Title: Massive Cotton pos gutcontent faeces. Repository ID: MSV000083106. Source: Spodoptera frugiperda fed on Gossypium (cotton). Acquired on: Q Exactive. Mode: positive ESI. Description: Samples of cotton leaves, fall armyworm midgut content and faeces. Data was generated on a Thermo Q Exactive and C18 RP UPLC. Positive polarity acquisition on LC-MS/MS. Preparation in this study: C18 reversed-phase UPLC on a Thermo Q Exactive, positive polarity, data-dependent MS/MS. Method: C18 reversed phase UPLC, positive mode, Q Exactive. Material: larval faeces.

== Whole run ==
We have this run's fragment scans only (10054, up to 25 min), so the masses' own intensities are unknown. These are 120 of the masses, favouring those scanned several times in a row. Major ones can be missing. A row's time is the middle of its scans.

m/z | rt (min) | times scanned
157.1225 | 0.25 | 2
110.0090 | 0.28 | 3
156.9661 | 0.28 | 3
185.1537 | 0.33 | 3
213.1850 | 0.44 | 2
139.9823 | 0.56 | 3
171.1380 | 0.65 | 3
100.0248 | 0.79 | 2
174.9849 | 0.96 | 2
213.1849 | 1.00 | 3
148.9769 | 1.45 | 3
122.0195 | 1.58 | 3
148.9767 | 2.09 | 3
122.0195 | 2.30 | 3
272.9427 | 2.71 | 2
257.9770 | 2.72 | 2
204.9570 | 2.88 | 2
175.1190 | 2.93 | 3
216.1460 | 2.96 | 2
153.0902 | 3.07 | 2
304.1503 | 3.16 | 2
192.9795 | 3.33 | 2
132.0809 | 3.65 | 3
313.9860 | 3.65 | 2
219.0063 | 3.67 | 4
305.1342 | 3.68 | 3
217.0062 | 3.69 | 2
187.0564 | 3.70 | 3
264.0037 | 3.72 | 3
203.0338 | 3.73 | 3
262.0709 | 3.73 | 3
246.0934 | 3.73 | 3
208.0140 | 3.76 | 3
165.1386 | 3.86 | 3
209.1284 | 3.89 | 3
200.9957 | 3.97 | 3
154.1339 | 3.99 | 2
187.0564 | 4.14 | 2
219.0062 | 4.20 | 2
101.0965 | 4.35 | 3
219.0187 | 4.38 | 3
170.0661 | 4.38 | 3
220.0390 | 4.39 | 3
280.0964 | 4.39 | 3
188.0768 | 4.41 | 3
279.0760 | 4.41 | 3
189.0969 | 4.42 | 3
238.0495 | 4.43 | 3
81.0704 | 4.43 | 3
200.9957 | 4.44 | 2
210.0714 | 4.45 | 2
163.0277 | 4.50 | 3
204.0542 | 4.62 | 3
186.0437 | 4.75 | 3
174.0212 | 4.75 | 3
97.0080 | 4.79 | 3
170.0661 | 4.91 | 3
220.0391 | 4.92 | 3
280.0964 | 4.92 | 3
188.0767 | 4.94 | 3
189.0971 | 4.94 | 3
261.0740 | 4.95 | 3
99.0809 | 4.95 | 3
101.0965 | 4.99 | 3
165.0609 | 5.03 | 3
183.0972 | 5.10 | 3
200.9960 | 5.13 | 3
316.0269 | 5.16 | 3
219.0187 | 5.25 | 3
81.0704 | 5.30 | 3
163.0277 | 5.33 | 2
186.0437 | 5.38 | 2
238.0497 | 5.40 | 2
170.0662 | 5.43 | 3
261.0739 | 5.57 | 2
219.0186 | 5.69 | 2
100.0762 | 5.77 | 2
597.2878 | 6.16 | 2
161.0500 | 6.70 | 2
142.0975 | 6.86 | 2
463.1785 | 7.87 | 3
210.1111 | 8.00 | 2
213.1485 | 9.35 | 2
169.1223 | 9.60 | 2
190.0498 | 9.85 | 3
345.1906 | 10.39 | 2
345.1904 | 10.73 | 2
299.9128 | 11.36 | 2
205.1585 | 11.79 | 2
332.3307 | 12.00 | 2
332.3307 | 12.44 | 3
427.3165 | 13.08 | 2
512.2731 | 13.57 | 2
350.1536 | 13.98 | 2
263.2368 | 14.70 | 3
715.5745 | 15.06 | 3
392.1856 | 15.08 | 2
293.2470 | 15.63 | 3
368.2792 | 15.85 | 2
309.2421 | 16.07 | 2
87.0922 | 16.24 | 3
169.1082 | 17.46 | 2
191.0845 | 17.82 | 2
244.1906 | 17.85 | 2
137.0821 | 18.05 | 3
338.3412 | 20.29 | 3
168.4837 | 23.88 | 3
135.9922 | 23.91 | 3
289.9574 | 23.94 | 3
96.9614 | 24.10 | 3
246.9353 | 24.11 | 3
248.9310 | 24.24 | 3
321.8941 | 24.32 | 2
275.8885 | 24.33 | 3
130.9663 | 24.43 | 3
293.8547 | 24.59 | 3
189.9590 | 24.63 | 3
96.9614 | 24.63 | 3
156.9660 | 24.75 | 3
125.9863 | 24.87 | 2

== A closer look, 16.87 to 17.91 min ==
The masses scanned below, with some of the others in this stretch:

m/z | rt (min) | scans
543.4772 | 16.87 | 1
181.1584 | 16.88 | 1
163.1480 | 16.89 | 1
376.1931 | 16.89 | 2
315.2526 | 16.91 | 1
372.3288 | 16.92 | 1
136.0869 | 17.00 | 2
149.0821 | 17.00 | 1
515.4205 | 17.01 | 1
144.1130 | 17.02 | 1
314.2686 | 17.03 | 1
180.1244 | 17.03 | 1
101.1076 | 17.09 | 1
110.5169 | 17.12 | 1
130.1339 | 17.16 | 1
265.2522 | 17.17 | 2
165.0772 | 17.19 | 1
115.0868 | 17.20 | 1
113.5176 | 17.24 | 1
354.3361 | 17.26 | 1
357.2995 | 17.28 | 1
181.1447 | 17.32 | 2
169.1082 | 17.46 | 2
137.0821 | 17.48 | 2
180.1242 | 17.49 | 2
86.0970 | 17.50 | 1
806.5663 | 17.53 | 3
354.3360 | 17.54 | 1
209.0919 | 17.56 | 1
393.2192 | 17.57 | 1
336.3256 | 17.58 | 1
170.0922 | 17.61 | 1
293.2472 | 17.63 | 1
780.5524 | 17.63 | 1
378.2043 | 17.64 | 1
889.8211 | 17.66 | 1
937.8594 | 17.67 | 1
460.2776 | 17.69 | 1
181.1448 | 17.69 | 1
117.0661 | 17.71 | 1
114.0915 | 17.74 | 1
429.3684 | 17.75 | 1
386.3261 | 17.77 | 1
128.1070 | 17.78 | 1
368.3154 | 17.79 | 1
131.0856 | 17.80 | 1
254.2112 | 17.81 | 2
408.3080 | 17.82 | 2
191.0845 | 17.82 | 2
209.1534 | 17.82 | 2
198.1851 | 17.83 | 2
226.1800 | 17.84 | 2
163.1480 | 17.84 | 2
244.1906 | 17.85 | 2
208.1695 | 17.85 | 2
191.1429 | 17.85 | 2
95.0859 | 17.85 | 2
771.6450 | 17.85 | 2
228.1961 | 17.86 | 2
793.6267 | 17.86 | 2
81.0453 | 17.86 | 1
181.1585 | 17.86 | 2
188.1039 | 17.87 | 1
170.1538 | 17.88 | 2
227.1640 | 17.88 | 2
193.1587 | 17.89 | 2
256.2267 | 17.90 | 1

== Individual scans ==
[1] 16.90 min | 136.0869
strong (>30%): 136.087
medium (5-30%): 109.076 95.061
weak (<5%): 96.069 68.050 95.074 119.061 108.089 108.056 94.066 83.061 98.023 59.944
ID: The ion is C7H10N3+. Confidence 1.00.
Fragment ions:
  m/z 68.050 C4H6N+
  m/z 83.061 C4H7N2+
  m/z 94.066 C6H8N+
  m/z 95.061 C5H7N2+
  m/z 108.056 C5H6N3+
  m/z 109.076 C6H9N2+
  m/z 119.061 C7H7N2+
  m/z 136.087 C7H10N3+ (precursor)

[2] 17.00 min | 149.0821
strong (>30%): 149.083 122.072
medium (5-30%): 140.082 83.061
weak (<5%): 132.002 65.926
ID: C7H9N4+; most likely C7H8N4 as [M+H]+. No structure assigned. Confidence 0.90.
Fragment ions:
  m/z 83.061 C4H7N2+
  m/z 122.072 C6H8N3+
  m/z 149.083 C7H9N4+ (precursor)

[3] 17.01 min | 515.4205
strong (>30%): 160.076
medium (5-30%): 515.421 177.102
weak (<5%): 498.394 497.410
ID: C32H55N2O3+; most likely C32H54N2O3 as [M+H]+. No structure assigned. Confidence 0.98. Likely class: Indoles and derivatives.
Fragment ions:
  m/z 160.076 C10H10NO+
  m/z 177.102 C10H13N2O+
  m/z 515.421 C32H55N2O3+ (precursor)

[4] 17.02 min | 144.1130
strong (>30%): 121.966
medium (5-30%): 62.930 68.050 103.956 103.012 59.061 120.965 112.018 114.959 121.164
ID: The ion is C6H14N3O+. Another ion of the same compound would help confirm this. Some main peaks are unassigned, so the spectrum may be mixed.

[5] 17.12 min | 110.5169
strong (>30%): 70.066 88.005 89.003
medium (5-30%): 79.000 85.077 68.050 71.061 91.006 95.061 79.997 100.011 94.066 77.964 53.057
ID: Not annotated.

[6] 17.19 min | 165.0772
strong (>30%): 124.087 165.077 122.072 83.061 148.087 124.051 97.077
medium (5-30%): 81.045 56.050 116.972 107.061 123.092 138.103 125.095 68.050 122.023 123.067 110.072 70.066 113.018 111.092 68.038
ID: The ion is C7H9N4O+. Confidence 0.99.
Fragment ions:
  m/z 56.050 C3H6N+
  m/z 68.050 C4H6N+
  m/z 70.066 C4H8N+
  m/z 81.045 C4H5N2+
  m/z 83.061 C4H7N2+
  m/z 97.077 C5H9N2+
  m/z 107.061 C6H7N2+
  m/z 110.072 C5H8N3+
  m/z 122.023 C4H2N4O+•
  m/z 122.072 C6H8N3+
  m/z 123.067 C5H7N4+
  m/z 124.051 C5H6N3O+
  m/z 165.077 C7H9N4O+ (precursor)

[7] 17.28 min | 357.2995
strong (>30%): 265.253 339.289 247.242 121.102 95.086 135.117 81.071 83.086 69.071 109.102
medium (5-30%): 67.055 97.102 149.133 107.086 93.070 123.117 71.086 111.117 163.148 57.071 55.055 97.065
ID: Lipid MG 18:1 (C21H40O4, [M+H]+), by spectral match. (monoacylglycerol).
Fragment ions:
  m/z 55.055 C4H7+
  m/z 57.071 C4H9+
  m/z 67.055 C5H7+
  m/z 69.071 C5H9+
  m/z 71.086 C5H11+
  m/z 81.071 C6H9+
  m/z 83.086 C6H11+
  m/z 93.070 C7H9+
  m/z 95.086 C7H11+
  m/z 97.065 C6H9O+
  m/z 97.102 C7H13+
  m/z 107.086 C8H11+
  m/z 109.102 C8H13+
  m/z 111.117 C8H15+
  m/z 121.102 C9H13+
  m/z 123.117 C9H15+
  m/z 135.117 C10H15+
  m/z 149.133 C11H17+
  m/z 163.148 C12H19+
  m/z 247.242 C18H31+
  m/z 265.253 C18H33O+
  m/z 339.289 C21H39O3+

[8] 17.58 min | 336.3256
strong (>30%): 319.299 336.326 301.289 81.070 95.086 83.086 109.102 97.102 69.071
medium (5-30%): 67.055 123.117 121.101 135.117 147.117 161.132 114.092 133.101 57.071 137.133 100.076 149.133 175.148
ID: Tentatively the lipid FA 22:2 amide (C22H41NO, [M+H]+). Confidence 0.77.
Fragment ions:
  m/z 57.071 C4H9+
  m/z 67.055 C5H7+
  m/z 69.071 C5H9+
  m/z 81.070 C6H9+
  m/z 83.086 C6H11+
  m/z 95.086 C7H11+
  m/z 97.102 C7H13+
  m/z 100.076 C5H10NO+
  m/z 109.102 C8H13+
  m/z 114.092 C6H12NO+
  m/z 121.101 C9H13+
  m/z 123.117 C9H15+
  m/z 133.101 C10H13+
  m/z 135.117 C10H15+
  m/z 137.133 C10H17+
  m/z 147.117 C11H15+
  m/z 149.133 C11H17+
  m/z 161.132 C12H17+
  m/z 175.148 C13H19+
  m/z 301.289 C22H37+
  m/z 319.299 C22H39O+
  m/z 336.326 C22H42NO+ (precursor)

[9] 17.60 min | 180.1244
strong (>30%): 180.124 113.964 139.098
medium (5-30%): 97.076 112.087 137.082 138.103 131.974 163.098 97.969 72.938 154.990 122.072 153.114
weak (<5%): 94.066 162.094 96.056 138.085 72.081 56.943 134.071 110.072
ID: The ion is C8H14N5+. Confidence 1.00.
Fragment ions:
  m/z 72.081 C4H10N+
  m/z 94.066 C6H8N+
  m/z 96.056 C4H6N3+
  m/z 97.076 C5H9N2+
  m/z 110.072 C5H8N3+
  m/z 112.087 C5H10N3+
  m/z 122.072 C6H8N3+
  m/z 134.071 C7H8N3+
  m/z 137.082 C6H9N4+
  m/z 138.103 C7H12N3+
  m/z 139.098 C6H11N4+
  m/z 153.114 C7H13N4+
  m/z 163.098 C8H11N4+
  m/z 180.124 C8H14N5+ (precursor)

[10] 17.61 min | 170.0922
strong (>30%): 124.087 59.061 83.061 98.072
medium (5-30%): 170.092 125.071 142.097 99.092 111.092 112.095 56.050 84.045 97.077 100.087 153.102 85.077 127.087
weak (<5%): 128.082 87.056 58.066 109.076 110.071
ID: The ion is C7H12N3O2+. This scan alone may not settle the call. Confidence 0.98.
Fragment ions:
  m/z 56.050 C3H6N+
  m/z 58.066 C3H8N+
  m/z 59.061 C2H7N2+
  m/z 83.061 C4H7N2+
  m/z 84.045 C4H6NO+
  m/z 85.077 C4H9N2+
  m/z 87.056 C3H7N2O+
  m/z 97.077 C5H9N2+
  m/z 98.072 C4H8N3+
  m/z 99.092 C5H11N2+
  m/z 100.087 C4H10N3+
  m/z 109.076 C6H9N2+
  m/z 110.071 C5H8N3+
  m/z 111.092 C6H11N2+
  m/z 124.087 C6H10N3+
  m/z 125.071 C6H9N2O+
  m/z 127.087 C6H11N2O+
  m/z 128.082 C5H10N3O+
  m/z 142.097 C6H12N3O+
  m/z 170.092 C7H12N3O2+ (precursor)

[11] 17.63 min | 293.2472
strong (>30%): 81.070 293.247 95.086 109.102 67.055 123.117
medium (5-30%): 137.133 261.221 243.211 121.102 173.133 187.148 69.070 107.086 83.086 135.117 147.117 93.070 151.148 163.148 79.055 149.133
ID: Tentatively the lipid FA 18:3 methyl ester (C19H32O2, [M+H]+). Confidence 0.84.
Fragment ions:
  m/z 67.055 C5H7+
  m/z 69.070 C5H9+
  m/z 79.055 C6H7+
  m/z 81.070 C6H9+
  m/z 83.086 C6H11+
  m/z 93.070 C7H9+
  m/z 95.086 C7H11+
  m/z 107.086 C8H11+
  m/z 109.102 C8H13+
  m/z 121.102 C9H13+
  m/z 123.117 C9H15+
  m/z 135.117 C10H15+
  m/z 137.133 C10H17+
  m/z 147.117 C11H15+
  m/z 149.133 C11H17+
  m/z 151.148 C11H19+
  m/z 163.148 C12H19+
  m/z 243.211 C18H27+
  m/z 261.221 C18H29O+
  m/z 293.247 C19H33O2+ (precursor)

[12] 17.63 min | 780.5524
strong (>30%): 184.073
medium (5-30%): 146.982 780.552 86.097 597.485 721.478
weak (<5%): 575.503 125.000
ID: Probably PC 36:5, C44H78NO8P, as [M+H]+. Confidence 0.82.
Fragment ions:
  m/z 86.097 C5H12N+
  m/z 184.073 C5H15NO4P+
  m/z 597.485 C32H70O7P+
  m/z 780.552 C44H79NO8P+ (precursor)

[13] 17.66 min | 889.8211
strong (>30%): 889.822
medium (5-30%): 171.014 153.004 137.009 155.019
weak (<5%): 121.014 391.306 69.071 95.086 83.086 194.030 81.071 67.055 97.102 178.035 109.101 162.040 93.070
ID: Low-mass fragments fit 95.086 C7H11+, 83.086 C6H11+, 81.071 C6H9+, 69.071 C5H9+, 67.055 C5H7+.

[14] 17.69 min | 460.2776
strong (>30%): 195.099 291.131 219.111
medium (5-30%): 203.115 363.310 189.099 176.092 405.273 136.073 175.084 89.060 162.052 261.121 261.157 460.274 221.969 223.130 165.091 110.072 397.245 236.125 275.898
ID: Low-mass fragments fit 110.072 C5H8N3+, 89.060 C4H9O2+.

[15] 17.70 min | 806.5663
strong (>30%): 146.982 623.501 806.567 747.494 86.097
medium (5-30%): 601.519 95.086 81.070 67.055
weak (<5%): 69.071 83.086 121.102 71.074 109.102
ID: C44H82NNaO8P+; most likely C44H82NO8P as [M+Na]+. No structure assigned. Confidence 0.83. Likely class: Glycerophospholipids.
Fragment ions:
  m/z 67.055 C5H7+
  m/z 81.070 C6H9+
  m/z 86.097 C5H12N+
  m/z 95.086 C7H11+
  m/z 146.982 C2H5NaO4P+
  m/z 747.494 C41H73NaO8P+
  m/z 806.567 C44H82NNaO8P+ (precursor)

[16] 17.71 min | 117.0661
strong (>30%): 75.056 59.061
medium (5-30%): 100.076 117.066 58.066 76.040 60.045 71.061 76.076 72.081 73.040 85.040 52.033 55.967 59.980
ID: C4H9N2O2+; most likely C4H8N2O2 as [M+H]+. No structure assigned. Confidence 0.81. Likely class: Carboxylic acids and derivatives.
Candidates for C4H8N2O2 [M+H]+, with the chance of each:
  CC(=O)NNC(C)=O: 0.40
  N-Acetylglycinamide, CC(=O)NCC(N)=O: 0.03
  none of these: 0.57
Fragment ions:
  m/z 58.066 C3H8N+
  m/z 59.061 C2H7N2+
  m/z 60.045 C2H6NO+
  m/z 71.061 C3H7N2+
  m/z 73.040 C2H5N2O+
  m/z 75.056 C2H7N2O+
  m/z 76.040 C2H6NO2+
  m/z 85.040 C3H5N2O+
  m/z 117.066 C4H9N2O2+ (precursor)

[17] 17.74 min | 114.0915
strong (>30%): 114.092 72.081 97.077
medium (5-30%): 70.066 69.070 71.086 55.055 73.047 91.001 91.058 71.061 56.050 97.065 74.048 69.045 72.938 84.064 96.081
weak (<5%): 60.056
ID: Ion formula probably C6H12NO+. Confidence 0.75.
Fragment ions:
  m/z 55.055 C4H7+
  m/z 56.050 C3H6N+
  m/z 69.070 C5H9+
  m/z 70.066 C4H8N+
  m/z 71.086 C5H11+
  m/z 72.081 C4H10N+
  m/z 96.081 C6H10N+
  m/z 97.065 C6H9O+
  m/z 114.092 C6H12NO+ (precursor)

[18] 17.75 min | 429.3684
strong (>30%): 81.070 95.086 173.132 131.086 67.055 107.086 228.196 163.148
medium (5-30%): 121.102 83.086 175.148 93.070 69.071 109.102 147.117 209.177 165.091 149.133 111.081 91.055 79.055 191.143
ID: Formula candidates: C24H49N2O4+ 0.81. The first would be C24H48N2O4 as [M+H]+. Assuming C24H49N2O4+: peaks explained: 228.196 C13H26NO2+, 191.143 C13H19O+, 175.148 C13H19+, 173.132 C13H17+, 165.091 C10H13O2+, 163.148 C12H19+, 149.133 C11H17+, 147.117 C11H15+, 131.086 C10H11+, 121.102 C9H13+, 111.081 C7H11O+, 109.102 C8H13+, 107.086 C8H11+, 95.086 C7H11+, 93.070 C7H9+, 91.055 C7H7+, 83.086 C6H11+, 81.070 C6H9+, 79.055 C6H7+, 69.071 C5H9+, 67.055 C5H7+.

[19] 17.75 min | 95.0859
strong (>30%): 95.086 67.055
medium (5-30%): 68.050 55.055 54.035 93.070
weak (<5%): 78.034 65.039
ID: Neutral losses: C2H4 to 67.055. Low-mass fragments fit 93.070 C7H9+, 67.055 C5H7+, 55.055 C4H7+.

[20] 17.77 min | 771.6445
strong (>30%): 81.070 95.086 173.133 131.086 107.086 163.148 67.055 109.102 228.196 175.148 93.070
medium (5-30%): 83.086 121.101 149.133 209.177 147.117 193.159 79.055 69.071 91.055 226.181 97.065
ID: Low-mass fragments fit 173.133 C13H17+, 163.148 C12H19+, 149.133 C11H17+, 147.117 C11H15+, 131.086 C10H11+, 121.101 C9H13+, 109.102 C8H13+, 107.086 C8H11+, 97.065 C6H9O+, 95.086 C7H11+, 93.070 C7H9+, 91.055 C7H7+, 83.086 C6H11+, 81.070 C6H9+, 79.055 C6H7+, 69.071 C5H9+, 67.055 C5H7+.

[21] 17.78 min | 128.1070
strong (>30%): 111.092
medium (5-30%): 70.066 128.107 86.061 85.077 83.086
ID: C7H14NO+; most likely C7H13NO as [M+H]+. No structure assigned. Some main peaks are unassigned, so the spectrum may be mixed.

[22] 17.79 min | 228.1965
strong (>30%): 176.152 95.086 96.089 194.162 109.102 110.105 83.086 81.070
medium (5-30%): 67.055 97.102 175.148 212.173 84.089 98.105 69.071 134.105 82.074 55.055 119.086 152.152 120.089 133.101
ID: Ion formula probably C13H26NO2+. Some main peaks are unassigned, so the spectrum may be mixed.

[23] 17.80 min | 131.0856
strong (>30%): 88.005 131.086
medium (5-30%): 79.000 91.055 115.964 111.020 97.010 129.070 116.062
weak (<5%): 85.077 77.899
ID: Ion formula probably C10H11+. Some main peaks are unassigned, so the spectrum may be mixed.

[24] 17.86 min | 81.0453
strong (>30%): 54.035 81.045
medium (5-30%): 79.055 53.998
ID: Neutral losses: HCN to 54.035. Low-mass fragments fit 54.035 C3H4N+.

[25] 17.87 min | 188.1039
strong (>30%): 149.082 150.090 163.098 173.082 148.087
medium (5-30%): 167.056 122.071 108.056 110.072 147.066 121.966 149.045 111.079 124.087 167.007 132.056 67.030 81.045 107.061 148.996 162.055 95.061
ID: Low-mass fragments fit 149.082 C7H9N4+, 148.087 C8H10N3+, 132.056 C7H6N3+, 124.087 C6H10N3+, 122.071 C6H8N3+, 110.072 C5H8N3+, 95.061 C5H7N2+, 81.045 C4H5N2+, 67.030 C3H3N2+.

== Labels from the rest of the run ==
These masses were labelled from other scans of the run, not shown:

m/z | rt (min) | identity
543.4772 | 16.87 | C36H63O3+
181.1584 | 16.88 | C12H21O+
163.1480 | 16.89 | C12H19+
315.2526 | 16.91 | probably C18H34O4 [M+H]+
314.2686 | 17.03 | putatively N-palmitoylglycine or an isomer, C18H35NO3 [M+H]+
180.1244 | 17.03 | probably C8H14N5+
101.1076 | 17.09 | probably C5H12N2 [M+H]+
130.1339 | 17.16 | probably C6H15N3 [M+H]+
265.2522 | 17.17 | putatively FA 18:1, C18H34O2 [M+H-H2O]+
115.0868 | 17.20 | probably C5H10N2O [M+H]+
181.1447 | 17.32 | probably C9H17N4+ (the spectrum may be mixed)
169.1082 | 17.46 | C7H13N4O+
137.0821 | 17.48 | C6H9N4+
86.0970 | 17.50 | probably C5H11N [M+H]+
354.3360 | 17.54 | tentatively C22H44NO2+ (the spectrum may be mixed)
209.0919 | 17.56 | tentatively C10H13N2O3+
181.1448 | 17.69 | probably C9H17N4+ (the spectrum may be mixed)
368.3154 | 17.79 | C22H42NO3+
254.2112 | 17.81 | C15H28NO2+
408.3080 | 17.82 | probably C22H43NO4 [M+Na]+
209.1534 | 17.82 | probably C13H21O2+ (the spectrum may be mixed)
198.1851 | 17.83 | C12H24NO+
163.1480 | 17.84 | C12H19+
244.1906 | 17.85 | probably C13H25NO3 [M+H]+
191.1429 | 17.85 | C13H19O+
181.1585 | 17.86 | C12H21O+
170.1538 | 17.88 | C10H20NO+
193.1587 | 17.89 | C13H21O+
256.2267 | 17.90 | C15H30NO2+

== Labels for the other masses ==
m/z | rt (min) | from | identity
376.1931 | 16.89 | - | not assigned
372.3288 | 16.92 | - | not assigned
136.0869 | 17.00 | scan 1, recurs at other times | C7H10N3+ (perhaps background, or a peak's tail)
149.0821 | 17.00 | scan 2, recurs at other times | probably C7H8N4 [M+H]+ (perhaps background, or a peak's tail)
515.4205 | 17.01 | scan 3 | probably C32H54N2O3 [M+H]+
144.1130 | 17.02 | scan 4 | probably C6H14N3O+ (the spectrum may be mixed)
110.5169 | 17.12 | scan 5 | not assigned
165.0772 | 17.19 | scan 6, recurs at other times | C7H9N4O+ (perhaps background, or a peak's tail)
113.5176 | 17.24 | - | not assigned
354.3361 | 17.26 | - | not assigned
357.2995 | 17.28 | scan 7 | putatively MG 18:1, C21H40O4 [M+H]+
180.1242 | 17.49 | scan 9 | C8H14N5+
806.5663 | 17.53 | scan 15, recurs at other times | probably C44H82NO8P [M+Na]+ (perhaps background, or a peak's tail)
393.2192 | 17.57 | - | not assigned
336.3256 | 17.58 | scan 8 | tentatively FA 22:2 amide, C22H41NO [M+H]+, usually a lab contaminant
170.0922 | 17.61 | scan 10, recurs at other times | probably C7H12N3O2+ (perhaps background, or a peak's tail)
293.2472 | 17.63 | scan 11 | tentatively FA 18:3 methyl ester, C19H32O2 [M+H]+
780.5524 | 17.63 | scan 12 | likely PC 36:5, C44H78NO8P [M+H]+
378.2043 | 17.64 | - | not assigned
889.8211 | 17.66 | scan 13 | not assigned
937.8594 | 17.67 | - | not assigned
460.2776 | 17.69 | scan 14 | not assigned
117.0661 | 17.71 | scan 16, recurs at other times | probably C4H8N2O2 [M+H]+ (perhaps background, or a peak's tail)
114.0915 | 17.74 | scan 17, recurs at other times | tentatively C6H12NO+ (perhaps background, or a peak's tail)
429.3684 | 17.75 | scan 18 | not assigned
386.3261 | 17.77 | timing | probably [M+H]+ of the molecule that gives 408.3080 (C22H43NO4)
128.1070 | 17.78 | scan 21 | probably C7H13NO [M+H]+ (the spectrum may be mixed)
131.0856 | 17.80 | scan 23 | tentatively C10H11+ (the spectrum may be mixed)
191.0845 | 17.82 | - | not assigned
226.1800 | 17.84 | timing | probably [M+H-H2O]+ of the molecule that gives 244.1906 (C13H25NO3)
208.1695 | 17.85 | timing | probably [M+H-2H2O]+ of the molecule that gives 244.1906 (C13H25NO3)
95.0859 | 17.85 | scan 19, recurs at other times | not assigned (perhaps background, or a peak's tail)
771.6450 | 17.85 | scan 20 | not assigned
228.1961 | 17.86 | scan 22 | tentatively C13H26NO2+ (the spectrum may be mixed)
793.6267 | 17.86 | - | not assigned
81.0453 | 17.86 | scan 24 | not assigned
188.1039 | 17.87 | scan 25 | not assigned
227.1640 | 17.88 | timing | probably [M+H-NH3]+ of the molecule that gives 244.1906 (C13H25NO3)

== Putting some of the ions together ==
- At 17.82 min, 2 masses probably come from one molecule, C22H43NO4: 408.3080 [M+Na]+ and 386.3261 [M+H]+.
- At 17.85 min, 4 masses probably come from one molecule, C13H25NO3: 244.1906 [M+H]+, 226.1800 [M+H-H2O]+, 208.1695 [M+H-2H2O]+ and 227.1640 [M+H-NH3]+.